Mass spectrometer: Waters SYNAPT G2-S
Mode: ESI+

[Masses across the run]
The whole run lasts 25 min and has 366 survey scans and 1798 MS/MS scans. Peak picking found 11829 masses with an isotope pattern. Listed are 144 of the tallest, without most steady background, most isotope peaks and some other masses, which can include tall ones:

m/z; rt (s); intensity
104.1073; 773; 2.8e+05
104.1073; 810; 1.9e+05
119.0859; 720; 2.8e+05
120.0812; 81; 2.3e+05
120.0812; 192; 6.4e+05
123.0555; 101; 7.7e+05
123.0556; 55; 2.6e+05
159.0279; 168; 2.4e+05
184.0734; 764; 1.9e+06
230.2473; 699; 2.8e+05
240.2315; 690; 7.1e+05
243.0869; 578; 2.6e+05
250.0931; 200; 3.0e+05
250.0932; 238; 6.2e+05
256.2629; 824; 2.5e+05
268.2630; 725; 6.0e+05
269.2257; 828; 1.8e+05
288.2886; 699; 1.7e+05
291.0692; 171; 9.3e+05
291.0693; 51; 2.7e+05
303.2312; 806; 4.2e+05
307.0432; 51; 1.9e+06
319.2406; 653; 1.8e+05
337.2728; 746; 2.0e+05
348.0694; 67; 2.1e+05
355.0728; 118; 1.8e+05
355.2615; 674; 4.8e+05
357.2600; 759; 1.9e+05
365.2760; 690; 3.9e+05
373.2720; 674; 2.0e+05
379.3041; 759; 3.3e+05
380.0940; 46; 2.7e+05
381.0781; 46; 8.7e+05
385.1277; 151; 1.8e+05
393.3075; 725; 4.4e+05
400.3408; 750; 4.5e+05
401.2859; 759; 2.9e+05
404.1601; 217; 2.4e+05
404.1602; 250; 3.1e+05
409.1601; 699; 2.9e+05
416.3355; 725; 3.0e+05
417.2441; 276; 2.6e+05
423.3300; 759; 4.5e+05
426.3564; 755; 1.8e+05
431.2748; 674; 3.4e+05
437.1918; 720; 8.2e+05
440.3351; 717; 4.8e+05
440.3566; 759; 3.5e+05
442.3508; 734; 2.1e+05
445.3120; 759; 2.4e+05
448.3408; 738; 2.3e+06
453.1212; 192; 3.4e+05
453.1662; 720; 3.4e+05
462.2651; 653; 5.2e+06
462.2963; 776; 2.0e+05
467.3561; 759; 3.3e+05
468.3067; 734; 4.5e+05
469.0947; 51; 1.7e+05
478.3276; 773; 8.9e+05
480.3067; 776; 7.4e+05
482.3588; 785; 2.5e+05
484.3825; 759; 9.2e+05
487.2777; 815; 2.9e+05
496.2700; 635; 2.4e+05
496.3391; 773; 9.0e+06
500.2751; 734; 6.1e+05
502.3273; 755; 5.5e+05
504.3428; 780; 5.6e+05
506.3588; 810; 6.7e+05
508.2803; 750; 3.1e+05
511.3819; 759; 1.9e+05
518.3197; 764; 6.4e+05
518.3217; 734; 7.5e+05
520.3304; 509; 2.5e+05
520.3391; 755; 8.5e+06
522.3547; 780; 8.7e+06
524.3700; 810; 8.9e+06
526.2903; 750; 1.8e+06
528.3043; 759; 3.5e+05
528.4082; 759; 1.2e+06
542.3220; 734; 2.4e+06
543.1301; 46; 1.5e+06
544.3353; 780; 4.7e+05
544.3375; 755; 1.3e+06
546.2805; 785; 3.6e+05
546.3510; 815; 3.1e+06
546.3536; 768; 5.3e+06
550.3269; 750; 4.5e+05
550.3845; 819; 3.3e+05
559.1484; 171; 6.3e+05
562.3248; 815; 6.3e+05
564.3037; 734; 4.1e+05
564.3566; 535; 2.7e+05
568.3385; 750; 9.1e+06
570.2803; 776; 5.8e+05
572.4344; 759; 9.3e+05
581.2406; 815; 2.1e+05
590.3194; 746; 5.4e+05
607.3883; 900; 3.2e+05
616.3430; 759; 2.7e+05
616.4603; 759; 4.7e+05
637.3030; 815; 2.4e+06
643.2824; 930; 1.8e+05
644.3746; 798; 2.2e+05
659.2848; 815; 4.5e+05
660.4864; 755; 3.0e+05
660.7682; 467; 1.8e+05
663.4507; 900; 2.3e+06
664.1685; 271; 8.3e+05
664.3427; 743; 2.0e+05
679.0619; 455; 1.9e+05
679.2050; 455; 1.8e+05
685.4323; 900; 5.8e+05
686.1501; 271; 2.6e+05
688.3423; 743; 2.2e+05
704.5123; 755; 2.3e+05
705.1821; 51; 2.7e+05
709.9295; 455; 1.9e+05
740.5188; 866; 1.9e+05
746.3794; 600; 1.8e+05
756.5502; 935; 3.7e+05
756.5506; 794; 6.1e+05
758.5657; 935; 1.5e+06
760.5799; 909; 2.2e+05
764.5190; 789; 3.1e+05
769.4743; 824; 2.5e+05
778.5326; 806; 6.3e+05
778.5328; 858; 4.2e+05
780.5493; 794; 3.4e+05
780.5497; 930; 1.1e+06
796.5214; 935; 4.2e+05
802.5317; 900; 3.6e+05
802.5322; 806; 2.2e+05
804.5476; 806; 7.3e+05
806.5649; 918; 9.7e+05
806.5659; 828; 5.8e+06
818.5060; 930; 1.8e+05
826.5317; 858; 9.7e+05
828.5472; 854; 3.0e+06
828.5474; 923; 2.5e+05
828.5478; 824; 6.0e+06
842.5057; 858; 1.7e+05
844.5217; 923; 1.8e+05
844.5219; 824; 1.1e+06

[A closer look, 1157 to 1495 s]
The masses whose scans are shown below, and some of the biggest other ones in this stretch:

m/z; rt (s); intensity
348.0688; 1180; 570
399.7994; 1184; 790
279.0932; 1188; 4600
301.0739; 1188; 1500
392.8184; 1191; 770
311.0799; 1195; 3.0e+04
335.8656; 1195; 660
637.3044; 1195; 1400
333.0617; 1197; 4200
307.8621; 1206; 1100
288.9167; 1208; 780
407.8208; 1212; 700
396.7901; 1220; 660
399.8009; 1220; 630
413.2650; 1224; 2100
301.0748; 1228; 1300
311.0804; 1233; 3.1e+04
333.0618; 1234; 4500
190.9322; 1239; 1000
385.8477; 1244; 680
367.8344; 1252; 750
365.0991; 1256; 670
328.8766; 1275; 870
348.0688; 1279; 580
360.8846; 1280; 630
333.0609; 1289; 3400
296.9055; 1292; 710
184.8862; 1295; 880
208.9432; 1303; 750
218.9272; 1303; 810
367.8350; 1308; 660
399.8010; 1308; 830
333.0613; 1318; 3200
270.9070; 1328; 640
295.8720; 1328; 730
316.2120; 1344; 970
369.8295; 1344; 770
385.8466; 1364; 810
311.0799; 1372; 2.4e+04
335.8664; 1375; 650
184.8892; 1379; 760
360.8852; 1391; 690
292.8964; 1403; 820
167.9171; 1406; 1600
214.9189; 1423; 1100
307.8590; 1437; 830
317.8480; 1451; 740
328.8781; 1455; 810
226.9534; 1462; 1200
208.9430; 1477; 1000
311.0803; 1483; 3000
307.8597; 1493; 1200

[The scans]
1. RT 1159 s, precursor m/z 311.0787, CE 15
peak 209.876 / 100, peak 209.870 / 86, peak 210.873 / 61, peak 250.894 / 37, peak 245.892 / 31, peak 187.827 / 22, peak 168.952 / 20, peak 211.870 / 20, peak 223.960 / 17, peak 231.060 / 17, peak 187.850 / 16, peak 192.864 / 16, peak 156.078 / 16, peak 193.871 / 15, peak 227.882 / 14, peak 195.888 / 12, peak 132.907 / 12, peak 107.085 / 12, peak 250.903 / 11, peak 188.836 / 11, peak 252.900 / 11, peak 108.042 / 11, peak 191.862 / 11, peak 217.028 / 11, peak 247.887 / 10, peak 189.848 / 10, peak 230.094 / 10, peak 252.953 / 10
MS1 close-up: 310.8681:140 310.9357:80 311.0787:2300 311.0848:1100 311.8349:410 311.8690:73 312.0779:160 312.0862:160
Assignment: Composition C12H15N4O4S+; not identified further. A better scan would help confirm this. Much of the strong signal is not assigned to this ion.

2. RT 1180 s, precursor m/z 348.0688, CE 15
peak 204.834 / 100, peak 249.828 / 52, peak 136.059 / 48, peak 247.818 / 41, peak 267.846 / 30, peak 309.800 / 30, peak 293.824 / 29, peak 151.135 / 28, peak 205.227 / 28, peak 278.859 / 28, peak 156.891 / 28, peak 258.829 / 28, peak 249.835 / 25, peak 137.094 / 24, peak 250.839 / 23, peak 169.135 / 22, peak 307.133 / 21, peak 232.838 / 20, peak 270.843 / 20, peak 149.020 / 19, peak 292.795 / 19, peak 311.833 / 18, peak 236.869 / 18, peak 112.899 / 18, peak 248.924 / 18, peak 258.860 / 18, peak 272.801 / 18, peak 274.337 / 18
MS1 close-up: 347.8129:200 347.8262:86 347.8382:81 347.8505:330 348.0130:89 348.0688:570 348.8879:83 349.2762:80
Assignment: Ion formula probably C10H15N5O7P+. The call may need more than this one scan. Much of the strong signal is not assigned to this ion. The spectrum may be mixed.

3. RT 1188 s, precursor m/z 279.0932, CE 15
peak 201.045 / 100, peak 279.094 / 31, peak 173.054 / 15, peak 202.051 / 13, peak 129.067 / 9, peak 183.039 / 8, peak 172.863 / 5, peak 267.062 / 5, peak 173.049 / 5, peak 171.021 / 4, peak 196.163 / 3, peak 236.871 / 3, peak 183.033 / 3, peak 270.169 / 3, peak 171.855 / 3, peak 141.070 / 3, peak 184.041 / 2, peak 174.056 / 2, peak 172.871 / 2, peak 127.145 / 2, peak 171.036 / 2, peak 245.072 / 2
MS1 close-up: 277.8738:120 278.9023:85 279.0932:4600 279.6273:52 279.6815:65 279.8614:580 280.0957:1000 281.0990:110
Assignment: Composition C18H16OP+; not identified further. A better scan would help confirm this.

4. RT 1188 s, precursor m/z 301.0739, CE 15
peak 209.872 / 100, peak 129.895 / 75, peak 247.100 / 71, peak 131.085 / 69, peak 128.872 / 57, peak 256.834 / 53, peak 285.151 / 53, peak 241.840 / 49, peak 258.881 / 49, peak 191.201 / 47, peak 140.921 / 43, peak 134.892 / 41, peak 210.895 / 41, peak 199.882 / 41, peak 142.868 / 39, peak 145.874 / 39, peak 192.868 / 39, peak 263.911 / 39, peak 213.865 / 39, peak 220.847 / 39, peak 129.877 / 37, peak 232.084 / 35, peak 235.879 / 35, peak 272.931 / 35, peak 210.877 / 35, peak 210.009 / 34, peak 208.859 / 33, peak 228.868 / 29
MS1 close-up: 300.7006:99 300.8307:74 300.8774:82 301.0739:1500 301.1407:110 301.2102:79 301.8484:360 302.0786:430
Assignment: Composition C18H15NaOP+; not identified further. Another ion of the same compound would help confirm this. Much of the strong signal is not assigned to this ion.

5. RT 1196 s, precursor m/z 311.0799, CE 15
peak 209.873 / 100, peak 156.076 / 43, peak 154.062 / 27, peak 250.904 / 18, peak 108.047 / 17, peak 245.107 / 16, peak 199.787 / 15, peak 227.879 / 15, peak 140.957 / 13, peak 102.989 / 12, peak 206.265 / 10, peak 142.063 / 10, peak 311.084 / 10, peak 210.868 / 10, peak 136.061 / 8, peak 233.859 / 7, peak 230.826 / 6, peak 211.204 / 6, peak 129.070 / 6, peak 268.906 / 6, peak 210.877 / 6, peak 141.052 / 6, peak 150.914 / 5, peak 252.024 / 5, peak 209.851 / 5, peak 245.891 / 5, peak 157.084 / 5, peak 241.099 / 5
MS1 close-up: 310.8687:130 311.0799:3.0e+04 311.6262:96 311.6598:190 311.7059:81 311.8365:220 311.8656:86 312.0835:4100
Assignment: Ion formula probably C12H15N4O4S+. Much of the strong signal is not assigned to this ion.

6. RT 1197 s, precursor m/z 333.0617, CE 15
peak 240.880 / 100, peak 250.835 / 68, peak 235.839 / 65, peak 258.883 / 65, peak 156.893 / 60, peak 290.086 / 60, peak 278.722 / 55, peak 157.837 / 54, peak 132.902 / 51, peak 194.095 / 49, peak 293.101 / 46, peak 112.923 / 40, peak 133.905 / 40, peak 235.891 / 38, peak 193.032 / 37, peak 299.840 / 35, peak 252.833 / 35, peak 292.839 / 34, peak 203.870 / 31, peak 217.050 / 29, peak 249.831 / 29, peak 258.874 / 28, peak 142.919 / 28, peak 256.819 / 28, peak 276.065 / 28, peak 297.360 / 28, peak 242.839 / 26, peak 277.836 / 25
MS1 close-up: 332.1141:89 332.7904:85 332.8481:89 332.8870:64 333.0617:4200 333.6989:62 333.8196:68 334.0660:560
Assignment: Ion formula probably C12H14N4NaO4S+. Another ion of the same compound would help confirm this. Much of the strong signal is not assigned to this ion.

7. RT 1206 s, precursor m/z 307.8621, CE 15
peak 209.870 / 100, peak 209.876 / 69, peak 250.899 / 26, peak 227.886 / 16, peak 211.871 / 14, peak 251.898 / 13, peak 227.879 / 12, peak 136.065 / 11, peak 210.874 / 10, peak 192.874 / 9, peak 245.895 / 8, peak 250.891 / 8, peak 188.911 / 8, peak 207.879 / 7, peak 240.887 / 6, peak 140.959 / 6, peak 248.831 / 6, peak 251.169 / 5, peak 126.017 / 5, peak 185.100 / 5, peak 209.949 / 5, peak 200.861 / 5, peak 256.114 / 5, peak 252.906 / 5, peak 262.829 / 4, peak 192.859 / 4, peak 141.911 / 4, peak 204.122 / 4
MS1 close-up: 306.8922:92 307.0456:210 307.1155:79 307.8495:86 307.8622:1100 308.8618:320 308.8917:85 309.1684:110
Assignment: Reads as inorganic or metal-containing ion. A better scan would help confirm this.

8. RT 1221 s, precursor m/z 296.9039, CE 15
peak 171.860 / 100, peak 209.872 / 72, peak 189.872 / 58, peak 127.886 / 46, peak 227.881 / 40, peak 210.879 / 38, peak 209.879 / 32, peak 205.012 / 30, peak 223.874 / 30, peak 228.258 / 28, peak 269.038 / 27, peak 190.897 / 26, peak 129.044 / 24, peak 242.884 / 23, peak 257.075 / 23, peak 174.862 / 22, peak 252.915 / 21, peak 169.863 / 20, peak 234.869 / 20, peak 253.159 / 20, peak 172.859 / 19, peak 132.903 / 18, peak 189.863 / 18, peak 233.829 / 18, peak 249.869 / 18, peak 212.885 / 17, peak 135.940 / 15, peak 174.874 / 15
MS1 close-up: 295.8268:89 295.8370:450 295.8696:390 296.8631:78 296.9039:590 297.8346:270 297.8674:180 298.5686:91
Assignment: Losses from the precursor: CO2 to 252.915.

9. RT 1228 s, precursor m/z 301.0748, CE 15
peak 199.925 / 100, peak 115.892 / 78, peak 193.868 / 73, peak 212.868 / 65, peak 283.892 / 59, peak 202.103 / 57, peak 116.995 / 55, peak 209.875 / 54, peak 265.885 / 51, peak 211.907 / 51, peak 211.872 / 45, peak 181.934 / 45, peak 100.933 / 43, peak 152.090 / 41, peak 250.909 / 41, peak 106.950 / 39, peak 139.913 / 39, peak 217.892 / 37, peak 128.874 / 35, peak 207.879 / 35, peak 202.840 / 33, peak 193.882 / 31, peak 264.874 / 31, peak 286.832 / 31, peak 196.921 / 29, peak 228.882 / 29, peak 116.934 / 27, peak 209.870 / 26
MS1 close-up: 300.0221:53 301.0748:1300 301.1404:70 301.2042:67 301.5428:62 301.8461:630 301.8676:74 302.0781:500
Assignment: Ion formula probably C18H15NaOP+. Another ion of the same compound would help confirm this. Much of the strong signal is not assigned to this ion.

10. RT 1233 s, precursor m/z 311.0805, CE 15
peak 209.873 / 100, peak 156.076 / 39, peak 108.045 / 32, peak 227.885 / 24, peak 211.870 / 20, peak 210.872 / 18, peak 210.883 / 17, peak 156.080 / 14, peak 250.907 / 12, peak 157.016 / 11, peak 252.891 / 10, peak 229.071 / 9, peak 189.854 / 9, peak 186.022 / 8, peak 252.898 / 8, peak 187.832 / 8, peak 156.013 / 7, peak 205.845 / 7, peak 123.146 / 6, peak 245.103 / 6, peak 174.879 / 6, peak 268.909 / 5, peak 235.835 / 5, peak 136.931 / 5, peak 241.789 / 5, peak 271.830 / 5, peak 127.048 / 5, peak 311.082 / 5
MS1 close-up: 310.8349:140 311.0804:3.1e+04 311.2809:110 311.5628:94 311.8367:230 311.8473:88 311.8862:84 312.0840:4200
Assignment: Ion formula probably C12H15N4O4S+. A better scan would help confirm this. Much of the strong signal is not assigned to this ion.

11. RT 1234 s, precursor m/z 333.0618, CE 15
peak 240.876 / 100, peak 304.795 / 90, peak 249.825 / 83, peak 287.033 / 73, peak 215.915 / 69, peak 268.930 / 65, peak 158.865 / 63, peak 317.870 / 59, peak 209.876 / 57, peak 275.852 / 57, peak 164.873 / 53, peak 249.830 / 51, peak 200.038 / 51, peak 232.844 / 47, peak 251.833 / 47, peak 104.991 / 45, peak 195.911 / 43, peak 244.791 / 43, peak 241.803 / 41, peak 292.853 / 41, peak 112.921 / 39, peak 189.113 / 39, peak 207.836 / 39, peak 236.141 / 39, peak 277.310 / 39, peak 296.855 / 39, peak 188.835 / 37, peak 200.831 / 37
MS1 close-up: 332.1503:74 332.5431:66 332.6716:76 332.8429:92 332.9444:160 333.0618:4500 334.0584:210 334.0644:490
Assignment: Ion formula probably C12H14N4NaO4S+. Another ion of the same compound would help confirm this. Much of the strong signal is not assigned to this ion.

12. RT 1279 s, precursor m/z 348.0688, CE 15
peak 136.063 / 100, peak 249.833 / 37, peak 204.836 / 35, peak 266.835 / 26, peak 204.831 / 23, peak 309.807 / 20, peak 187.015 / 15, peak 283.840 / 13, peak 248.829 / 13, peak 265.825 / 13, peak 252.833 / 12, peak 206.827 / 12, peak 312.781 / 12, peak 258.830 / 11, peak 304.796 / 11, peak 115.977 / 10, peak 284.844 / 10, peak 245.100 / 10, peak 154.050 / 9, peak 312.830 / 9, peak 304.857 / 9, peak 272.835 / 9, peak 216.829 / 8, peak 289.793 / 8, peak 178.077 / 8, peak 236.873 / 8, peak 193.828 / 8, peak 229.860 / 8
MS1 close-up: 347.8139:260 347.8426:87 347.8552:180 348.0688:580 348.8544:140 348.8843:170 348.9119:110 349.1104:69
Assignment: Ion formula probably C10H15N5O7P+. Much of the strong signal is not assigned to this ion. The spectrum may be mixed.

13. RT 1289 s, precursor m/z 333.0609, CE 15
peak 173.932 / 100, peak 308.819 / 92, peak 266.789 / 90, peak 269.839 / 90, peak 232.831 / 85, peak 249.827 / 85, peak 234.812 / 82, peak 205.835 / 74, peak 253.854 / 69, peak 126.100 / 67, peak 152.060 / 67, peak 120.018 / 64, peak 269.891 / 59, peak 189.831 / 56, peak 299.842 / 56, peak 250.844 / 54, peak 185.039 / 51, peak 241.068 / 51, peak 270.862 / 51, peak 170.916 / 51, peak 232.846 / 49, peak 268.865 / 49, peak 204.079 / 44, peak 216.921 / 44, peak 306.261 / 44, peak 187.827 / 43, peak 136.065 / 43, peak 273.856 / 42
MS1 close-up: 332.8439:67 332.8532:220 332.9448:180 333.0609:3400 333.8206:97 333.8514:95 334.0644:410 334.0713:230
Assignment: Ion formula probably C12H14N4NaO4S+. Another ion of the same compound would help confirm this. Much of the strong signal is not assigned to this ion.

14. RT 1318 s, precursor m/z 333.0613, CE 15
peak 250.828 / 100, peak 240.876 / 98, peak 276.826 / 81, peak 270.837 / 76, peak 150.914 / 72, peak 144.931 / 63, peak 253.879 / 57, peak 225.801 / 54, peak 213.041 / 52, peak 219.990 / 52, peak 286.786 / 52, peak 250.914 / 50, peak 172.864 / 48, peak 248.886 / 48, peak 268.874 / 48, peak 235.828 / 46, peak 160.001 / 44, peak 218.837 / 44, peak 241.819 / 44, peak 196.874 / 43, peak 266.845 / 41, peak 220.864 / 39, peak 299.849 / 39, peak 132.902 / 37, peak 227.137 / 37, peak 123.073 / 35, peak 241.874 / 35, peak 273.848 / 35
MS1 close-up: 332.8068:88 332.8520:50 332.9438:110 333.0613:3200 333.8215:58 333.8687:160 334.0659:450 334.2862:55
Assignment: Ion formula probably C12H14N4NaO4S+. Another ion of the same compound would help confirm this. Much of the strong signal is not assigned to this ion.

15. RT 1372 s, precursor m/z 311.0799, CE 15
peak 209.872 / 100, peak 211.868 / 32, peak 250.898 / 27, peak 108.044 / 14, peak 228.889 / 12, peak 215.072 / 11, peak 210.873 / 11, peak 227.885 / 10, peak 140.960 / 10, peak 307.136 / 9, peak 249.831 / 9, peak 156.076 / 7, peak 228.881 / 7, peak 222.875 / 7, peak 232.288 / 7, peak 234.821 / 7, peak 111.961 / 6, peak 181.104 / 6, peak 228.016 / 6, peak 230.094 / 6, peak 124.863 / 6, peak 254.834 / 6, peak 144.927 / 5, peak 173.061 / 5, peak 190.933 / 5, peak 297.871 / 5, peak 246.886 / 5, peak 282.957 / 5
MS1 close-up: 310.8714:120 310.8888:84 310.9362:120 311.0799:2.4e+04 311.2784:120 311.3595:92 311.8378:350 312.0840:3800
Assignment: Ion formula probably C12H15N4O4S+. The call may need more than this one scan. Much of the strong signal is not assigned to this ion.

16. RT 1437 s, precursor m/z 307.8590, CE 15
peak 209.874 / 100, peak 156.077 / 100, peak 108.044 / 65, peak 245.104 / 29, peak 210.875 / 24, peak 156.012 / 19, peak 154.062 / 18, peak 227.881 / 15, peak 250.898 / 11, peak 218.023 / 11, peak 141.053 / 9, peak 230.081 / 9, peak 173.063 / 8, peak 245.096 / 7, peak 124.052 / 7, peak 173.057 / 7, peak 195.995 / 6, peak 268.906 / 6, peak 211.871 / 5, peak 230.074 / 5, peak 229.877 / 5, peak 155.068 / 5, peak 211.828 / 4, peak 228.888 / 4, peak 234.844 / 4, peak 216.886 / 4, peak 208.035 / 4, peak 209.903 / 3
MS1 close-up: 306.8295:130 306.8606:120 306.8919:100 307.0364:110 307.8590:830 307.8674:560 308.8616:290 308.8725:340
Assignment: Reads as inorganic or metal-containing ion. A better scan would help confirm this. The spectrum may be mixed.

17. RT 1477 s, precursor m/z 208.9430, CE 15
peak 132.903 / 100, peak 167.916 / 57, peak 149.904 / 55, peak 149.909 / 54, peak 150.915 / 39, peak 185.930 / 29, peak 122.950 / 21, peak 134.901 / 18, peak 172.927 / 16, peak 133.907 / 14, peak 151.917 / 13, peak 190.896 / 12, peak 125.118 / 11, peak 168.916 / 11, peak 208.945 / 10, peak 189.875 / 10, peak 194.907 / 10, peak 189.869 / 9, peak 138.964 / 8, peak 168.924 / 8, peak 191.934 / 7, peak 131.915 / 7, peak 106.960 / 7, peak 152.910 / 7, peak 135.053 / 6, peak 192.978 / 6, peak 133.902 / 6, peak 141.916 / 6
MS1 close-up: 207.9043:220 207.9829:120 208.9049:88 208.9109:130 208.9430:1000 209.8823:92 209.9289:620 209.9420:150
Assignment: Reads as inorganic or metal-containing ion. A better scan would help confirm this.

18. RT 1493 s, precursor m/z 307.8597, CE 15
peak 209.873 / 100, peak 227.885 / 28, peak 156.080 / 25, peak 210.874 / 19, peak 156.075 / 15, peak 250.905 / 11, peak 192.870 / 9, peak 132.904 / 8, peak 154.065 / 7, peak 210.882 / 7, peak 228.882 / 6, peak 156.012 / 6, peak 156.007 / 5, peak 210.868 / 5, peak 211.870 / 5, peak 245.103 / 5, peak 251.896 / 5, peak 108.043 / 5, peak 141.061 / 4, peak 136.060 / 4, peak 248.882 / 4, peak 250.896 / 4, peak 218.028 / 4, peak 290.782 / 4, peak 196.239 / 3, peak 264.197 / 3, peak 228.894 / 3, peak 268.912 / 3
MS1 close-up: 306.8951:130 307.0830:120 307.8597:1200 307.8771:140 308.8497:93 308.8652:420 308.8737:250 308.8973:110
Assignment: Reads as inorganic or metal-containing ion. A better scan would help confirm this.

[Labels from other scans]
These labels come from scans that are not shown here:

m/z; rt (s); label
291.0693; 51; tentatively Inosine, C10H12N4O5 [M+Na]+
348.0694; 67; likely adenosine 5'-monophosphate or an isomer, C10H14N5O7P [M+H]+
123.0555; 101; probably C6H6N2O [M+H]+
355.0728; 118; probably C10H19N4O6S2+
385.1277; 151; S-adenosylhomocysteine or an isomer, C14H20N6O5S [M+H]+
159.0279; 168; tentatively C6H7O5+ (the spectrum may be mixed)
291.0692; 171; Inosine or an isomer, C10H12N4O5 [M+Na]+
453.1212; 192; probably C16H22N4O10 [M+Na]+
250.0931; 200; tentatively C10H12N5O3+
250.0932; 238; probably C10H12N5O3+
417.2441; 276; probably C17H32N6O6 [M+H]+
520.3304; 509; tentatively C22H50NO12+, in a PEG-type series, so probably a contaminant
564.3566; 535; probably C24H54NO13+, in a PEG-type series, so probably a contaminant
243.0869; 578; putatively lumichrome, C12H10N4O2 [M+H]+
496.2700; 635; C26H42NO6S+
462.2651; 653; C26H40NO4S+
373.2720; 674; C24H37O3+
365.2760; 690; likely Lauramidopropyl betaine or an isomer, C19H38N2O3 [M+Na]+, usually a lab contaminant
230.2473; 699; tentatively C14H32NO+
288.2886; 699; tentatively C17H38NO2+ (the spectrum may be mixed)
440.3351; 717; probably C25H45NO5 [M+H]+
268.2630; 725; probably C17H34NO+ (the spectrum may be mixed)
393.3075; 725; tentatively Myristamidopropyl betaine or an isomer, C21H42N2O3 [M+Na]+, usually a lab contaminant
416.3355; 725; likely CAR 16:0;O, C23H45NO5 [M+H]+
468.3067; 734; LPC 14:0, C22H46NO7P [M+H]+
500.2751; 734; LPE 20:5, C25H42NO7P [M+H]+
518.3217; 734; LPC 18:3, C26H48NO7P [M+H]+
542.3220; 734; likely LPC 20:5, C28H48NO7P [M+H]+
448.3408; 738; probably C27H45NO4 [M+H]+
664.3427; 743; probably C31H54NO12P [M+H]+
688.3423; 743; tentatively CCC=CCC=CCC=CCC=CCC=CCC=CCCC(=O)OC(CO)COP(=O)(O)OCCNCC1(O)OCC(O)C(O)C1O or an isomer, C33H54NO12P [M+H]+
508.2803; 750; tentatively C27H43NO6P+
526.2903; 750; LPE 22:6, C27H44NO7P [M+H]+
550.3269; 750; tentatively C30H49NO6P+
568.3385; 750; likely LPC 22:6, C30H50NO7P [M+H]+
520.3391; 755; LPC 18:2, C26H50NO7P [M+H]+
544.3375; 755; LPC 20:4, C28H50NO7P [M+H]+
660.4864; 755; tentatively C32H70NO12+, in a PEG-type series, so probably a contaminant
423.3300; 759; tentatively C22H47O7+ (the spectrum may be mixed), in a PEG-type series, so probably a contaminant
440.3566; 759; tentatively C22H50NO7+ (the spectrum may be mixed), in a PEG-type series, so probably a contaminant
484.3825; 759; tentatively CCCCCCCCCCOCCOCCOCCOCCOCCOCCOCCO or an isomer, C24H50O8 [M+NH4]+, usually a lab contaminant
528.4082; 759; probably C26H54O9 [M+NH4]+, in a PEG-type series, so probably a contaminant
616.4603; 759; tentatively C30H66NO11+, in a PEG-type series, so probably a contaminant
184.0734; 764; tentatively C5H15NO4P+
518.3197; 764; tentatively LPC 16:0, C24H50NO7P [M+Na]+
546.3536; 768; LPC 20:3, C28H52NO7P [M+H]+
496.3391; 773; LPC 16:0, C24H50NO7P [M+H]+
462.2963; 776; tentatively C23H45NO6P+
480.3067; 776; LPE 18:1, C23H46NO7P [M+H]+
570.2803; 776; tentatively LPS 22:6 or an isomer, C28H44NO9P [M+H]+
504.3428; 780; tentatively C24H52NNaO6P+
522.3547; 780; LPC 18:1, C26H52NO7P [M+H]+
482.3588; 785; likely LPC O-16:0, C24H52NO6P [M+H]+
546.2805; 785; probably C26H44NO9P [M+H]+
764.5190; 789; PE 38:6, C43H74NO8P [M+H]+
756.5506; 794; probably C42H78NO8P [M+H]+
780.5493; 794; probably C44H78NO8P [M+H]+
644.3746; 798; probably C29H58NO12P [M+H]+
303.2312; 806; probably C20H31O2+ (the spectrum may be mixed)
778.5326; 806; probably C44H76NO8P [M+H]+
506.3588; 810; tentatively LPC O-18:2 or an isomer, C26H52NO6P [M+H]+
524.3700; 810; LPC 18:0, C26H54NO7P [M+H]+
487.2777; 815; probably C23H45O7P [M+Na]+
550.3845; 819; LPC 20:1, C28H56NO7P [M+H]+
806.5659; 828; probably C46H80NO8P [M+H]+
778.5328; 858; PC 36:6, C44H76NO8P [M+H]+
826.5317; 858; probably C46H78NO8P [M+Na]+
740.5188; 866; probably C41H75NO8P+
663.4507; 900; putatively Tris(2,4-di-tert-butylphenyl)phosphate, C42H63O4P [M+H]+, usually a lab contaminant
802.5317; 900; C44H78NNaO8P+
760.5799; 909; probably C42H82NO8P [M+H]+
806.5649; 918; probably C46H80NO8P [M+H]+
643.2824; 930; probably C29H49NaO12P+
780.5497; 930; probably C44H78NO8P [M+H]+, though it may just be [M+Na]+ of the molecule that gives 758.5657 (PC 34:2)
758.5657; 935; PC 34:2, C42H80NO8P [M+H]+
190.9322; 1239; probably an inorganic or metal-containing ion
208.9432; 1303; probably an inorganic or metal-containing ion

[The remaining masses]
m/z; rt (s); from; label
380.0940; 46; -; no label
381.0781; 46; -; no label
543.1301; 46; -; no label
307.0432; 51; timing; probably [M+K]+ of the molecule that gives 291.0693 (tentatively Inosine)
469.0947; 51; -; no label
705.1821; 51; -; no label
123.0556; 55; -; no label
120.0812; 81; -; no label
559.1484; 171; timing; probably [2M+Na]+ of the molecule that gives 291.0692 (Inosine or an isomer)
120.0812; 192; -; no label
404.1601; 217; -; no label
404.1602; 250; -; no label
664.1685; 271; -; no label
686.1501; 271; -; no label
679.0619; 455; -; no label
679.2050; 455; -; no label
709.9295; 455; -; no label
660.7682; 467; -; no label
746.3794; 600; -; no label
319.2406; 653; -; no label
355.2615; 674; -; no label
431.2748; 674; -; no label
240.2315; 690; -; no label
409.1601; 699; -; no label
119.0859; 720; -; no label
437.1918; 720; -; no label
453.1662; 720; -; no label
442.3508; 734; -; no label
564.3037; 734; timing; probably [M+Na]+ of the molecule that gives 542.3220 (likely LPC 20:5)
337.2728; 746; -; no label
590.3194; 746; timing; probably [M+Na]+ of the molecule that gives 568.3385 (likely LPC 22:6)
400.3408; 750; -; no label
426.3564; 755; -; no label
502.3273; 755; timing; probably [M+H-H2O]+ of the molecule that gives 520.3391 (LPC 18:2)
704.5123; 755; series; likely a PEG-type polymer or detergent, one of a series with steps of C2H4O
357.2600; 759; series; likely a PEG-type polymer or detergent, one of a series with steps of C2H4O
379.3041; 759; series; likely a PEG-type polymer or detergent, one of a series with steps of C2H4O
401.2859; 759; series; likely a PEG-type polymer or detergent, one of a series with steps of C2H4O
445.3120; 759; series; likely a PEG-type polymer or detergent, one of a series with steps of C2H4O
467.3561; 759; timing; probably [M+H]+ of the molecule that gives 484.3825 (tentatively CCCCCCCCCCOCCOCCOCCOCCOCCOCCOCCO or an isomer), usually a lab contaminant
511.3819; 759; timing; probably [M+H]+ of the molecule that gives 528.4082 (C26H54O9), in a PEG-type series, so probably a contaminant
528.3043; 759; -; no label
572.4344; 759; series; likely a PEG-type polymer or detergent, one of a series with steps of C2H4O
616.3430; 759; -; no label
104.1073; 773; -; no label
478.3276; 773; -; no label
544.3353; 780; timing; probably [M+Na]+ of the molecule that gives 522.3547 (LPC 18:1)
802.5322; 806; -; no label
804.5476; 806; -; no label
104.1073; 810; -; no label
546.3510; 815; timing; probably [M+Na]+ of the molecule that gives 524.3700 (LPC 18:0)
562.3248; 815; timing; probably [M+K]+ of the molecule that gives 524.3700 (LPC 18:0)
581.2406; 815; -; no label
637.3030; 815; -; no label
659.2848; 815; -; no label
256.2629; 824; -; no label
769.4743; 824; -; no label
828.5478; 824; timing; probably [M+Na]+ of the molecule that gives 806.5659 (C46H80NO8P)
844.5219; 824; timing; probably [M+K]+ of the molecule that gives 806.5659 (C46H80NO8P)
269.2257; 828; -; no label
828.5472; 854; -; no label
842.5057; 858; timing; probably [M+K]+ of the molecule that gives 826.5317 (C46H78NO8P)
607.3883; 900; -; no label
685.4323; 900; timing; probably [M+Na]+ of the molecule that gives 663.4507 (putatively Tris(2,4-di-tert-butylphenyl)phosphate), usually a lab contaminant
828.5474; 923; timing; probably [M+Na]+ of the molecule that gives 806.5649 (C46H80NO8P)
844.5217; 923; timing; probably [M+K]+ of the molecule that gives 806.5649 (C46H80NO8P)
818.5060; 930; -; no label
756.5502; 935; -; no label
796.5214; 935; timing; probably [M+K]+ of the molecule that gives 758.5657 (PC 34:2)
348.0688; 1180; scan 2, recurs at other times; tentatively C10H15N5O7P+ (the spectrum may be mixed) (perhaps background, or a peak's tail)
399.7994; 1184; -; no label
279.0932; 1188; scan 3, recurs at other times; probably C18H16OP+ (perhaps background, or a peak's tail)
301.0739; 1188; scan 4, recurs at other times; probably C18H15NaOP+ (the spectrum may be mixed) (perhaps background, or a peak's tail)
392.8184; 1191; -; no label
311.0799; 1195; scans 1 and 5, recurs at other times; probably C12H15N4O4S+ (the spectrum may be mixed) (perhaps background, or a peak's tail)
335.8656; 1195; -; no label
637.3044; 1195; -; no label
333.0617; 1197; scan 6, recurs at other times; tentatively C12H14N4NaO4S+ (the spectrum may be mixed) (perhaps background, or a peak's tail)
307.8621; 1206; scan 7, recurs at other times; probably an inorganic or metal-containing ion (perhaps background, or a peak's tail)
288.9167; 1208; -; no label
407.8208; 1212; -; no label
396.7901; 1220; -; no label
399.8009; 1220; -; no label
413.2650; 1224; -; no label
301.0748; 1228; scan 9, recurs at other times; tentatively C18H15NaOP+ (the spectrum may be mixed) (perhaps background, or a peak's tail)
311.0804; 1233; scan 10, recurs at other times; tentatively C12H15N4O4S+ (the spectrum may be mixed) (perhaps background, or a peak's tail)
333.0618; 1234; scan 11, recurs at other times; tentatively C12H14N4NaO4S+ (the spectrum may be mixed) (perhaps background, or a peak's tail)
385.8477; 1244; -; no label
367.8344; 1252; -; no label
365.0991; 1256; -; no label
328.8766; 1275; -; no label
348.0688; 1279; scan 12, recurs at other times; tentatively C10H15N5O7P+ (the spectrum may be mixed) (perhaps background, or a peak's tail)
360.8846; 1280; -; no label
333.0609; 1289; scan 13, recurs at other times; tentatively C12H14N4NaO4S+ (the spectrum may be mixed) (perhaps background, or a peak's tail)
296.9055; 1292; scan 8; no label
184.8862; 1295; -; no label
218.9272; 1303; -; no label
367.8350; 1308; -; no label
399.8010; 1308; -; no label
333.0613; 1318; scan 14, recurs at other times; tentatively C12H14N4NaO4S+ (the spectrum may be mixed) (perhaps background, or a peak's tail)
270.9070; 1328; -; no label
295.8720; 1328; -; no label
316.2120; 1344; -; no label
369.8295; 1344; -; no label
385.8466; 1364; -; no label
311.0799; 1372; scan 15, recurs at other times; tentatively C12H15N4O4S+ (the spectrum may be mixed) (perhaps background, or a peak's tail)
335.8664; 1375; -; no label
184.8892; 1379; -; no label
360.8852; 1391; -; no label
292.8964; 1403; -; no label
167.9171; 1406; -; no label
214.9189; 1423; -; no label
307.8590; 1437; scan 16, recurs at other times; probably an inorganic or metal-containing ion (perhaps background, or a peak's tail)
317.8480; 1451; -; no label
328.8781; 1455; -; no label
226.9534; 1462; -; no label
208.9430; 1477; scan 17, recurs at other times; probably an inorganic or metal-containing ion (perhaps background, or a peak's tail)
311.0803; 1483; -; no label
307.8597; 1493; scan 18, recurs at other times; probably an inorganic or metal-containing ion (perhaps background, or a peak's tail)

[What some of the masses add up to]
- At 51 s, 2 masses probably come from one molecule, tentatively Inosine (C10H12N4O5): 291.0693 [M+Na]+ and 307.0432 [M+K]+.
- At 171 s, 2 masses probably come from one molecule, Inosine or an isomer (C10H12N4O5): 291.0692 [M+Na]+ and 559.1484 [2M+Na]+.
- At 734 s, 2 masses probably come from one molecule, likely LPC 20:5 (C28H48NO7P): 542.3220 [M+H]+ and 564.3037 [M+Na]+.
- At 750 s, 2 masses probably come from one molecule, likely LPC 22:6 (C30H50NO7P): 568.3385 [M+H]+ and 590.3194 [M+Na]+.
- At 755 s, 2 masses probably come from one molecule, LPC 18:2 (C26H50NO7P): 520.3391 [M+H]+ and 502.3273 [M+H-H2O]+.
- At 759 s, 2 masses probably come from one molecule, tentatively CCCCCCCCCCOCCOCCOCCOCCOCCOCCOCCO or an isomer (C24H50O8), usually a lab contaminant: 484.3825 [M+NH4]+ and 467.3561 [M+H]+.
- At 759 s, 2 masses probably come from one molecule, C26H54O9, in a PEG-type series, so probably a contaminant: 528.4082 [M+NH4]+ and 511.3819 [M+H]+.
- At 780 s, 2 masses probably come from one molecule, LPC 18:1 (C26H52NO7P): 522.3547 [M+H]+ and 544.3353 [M+Na]+.
- At 810 s, 3 masses probably come from one molecule, LPC 18:0 (C26H54NO7P): 524.3700 [M+H]+, 546.3510 [M+Na]+ and 562.3248 [M+K]+.
- At 828 s, 3 masses probably come from one molecule, C46H80NO8P: 806.5659 [M+H]+, 828.5478 [M+Na]+ and 844.5219 [M+K]+.
- At 858 s, 2 masses probably come from one molecule, C46H78NO8P: 826.5317 [M+Na]+ and 842.5057 [M+K]+.
- At 900 s, 2 masses probably come from one molecule, putatively Tris(2,4-di-tert-butylphenyl)phosphate (C42H63O4P), usually a lab contaminant: 663.4507 [M+H]+ and 685.4323 [M+Na]+.
- At 918 s, 3 masses probably come from one molecule, C46H80NO8P: 806.5649 [M+H]+, 828.5474 [M+Na]+ and 844.5217 [M+K]+.
- At 935 s, 2 masses probably come from one molecule, PC 34:2 (C42H80NO8P): 758.5657 [M+H]+ and 796.5214 [M+K]+.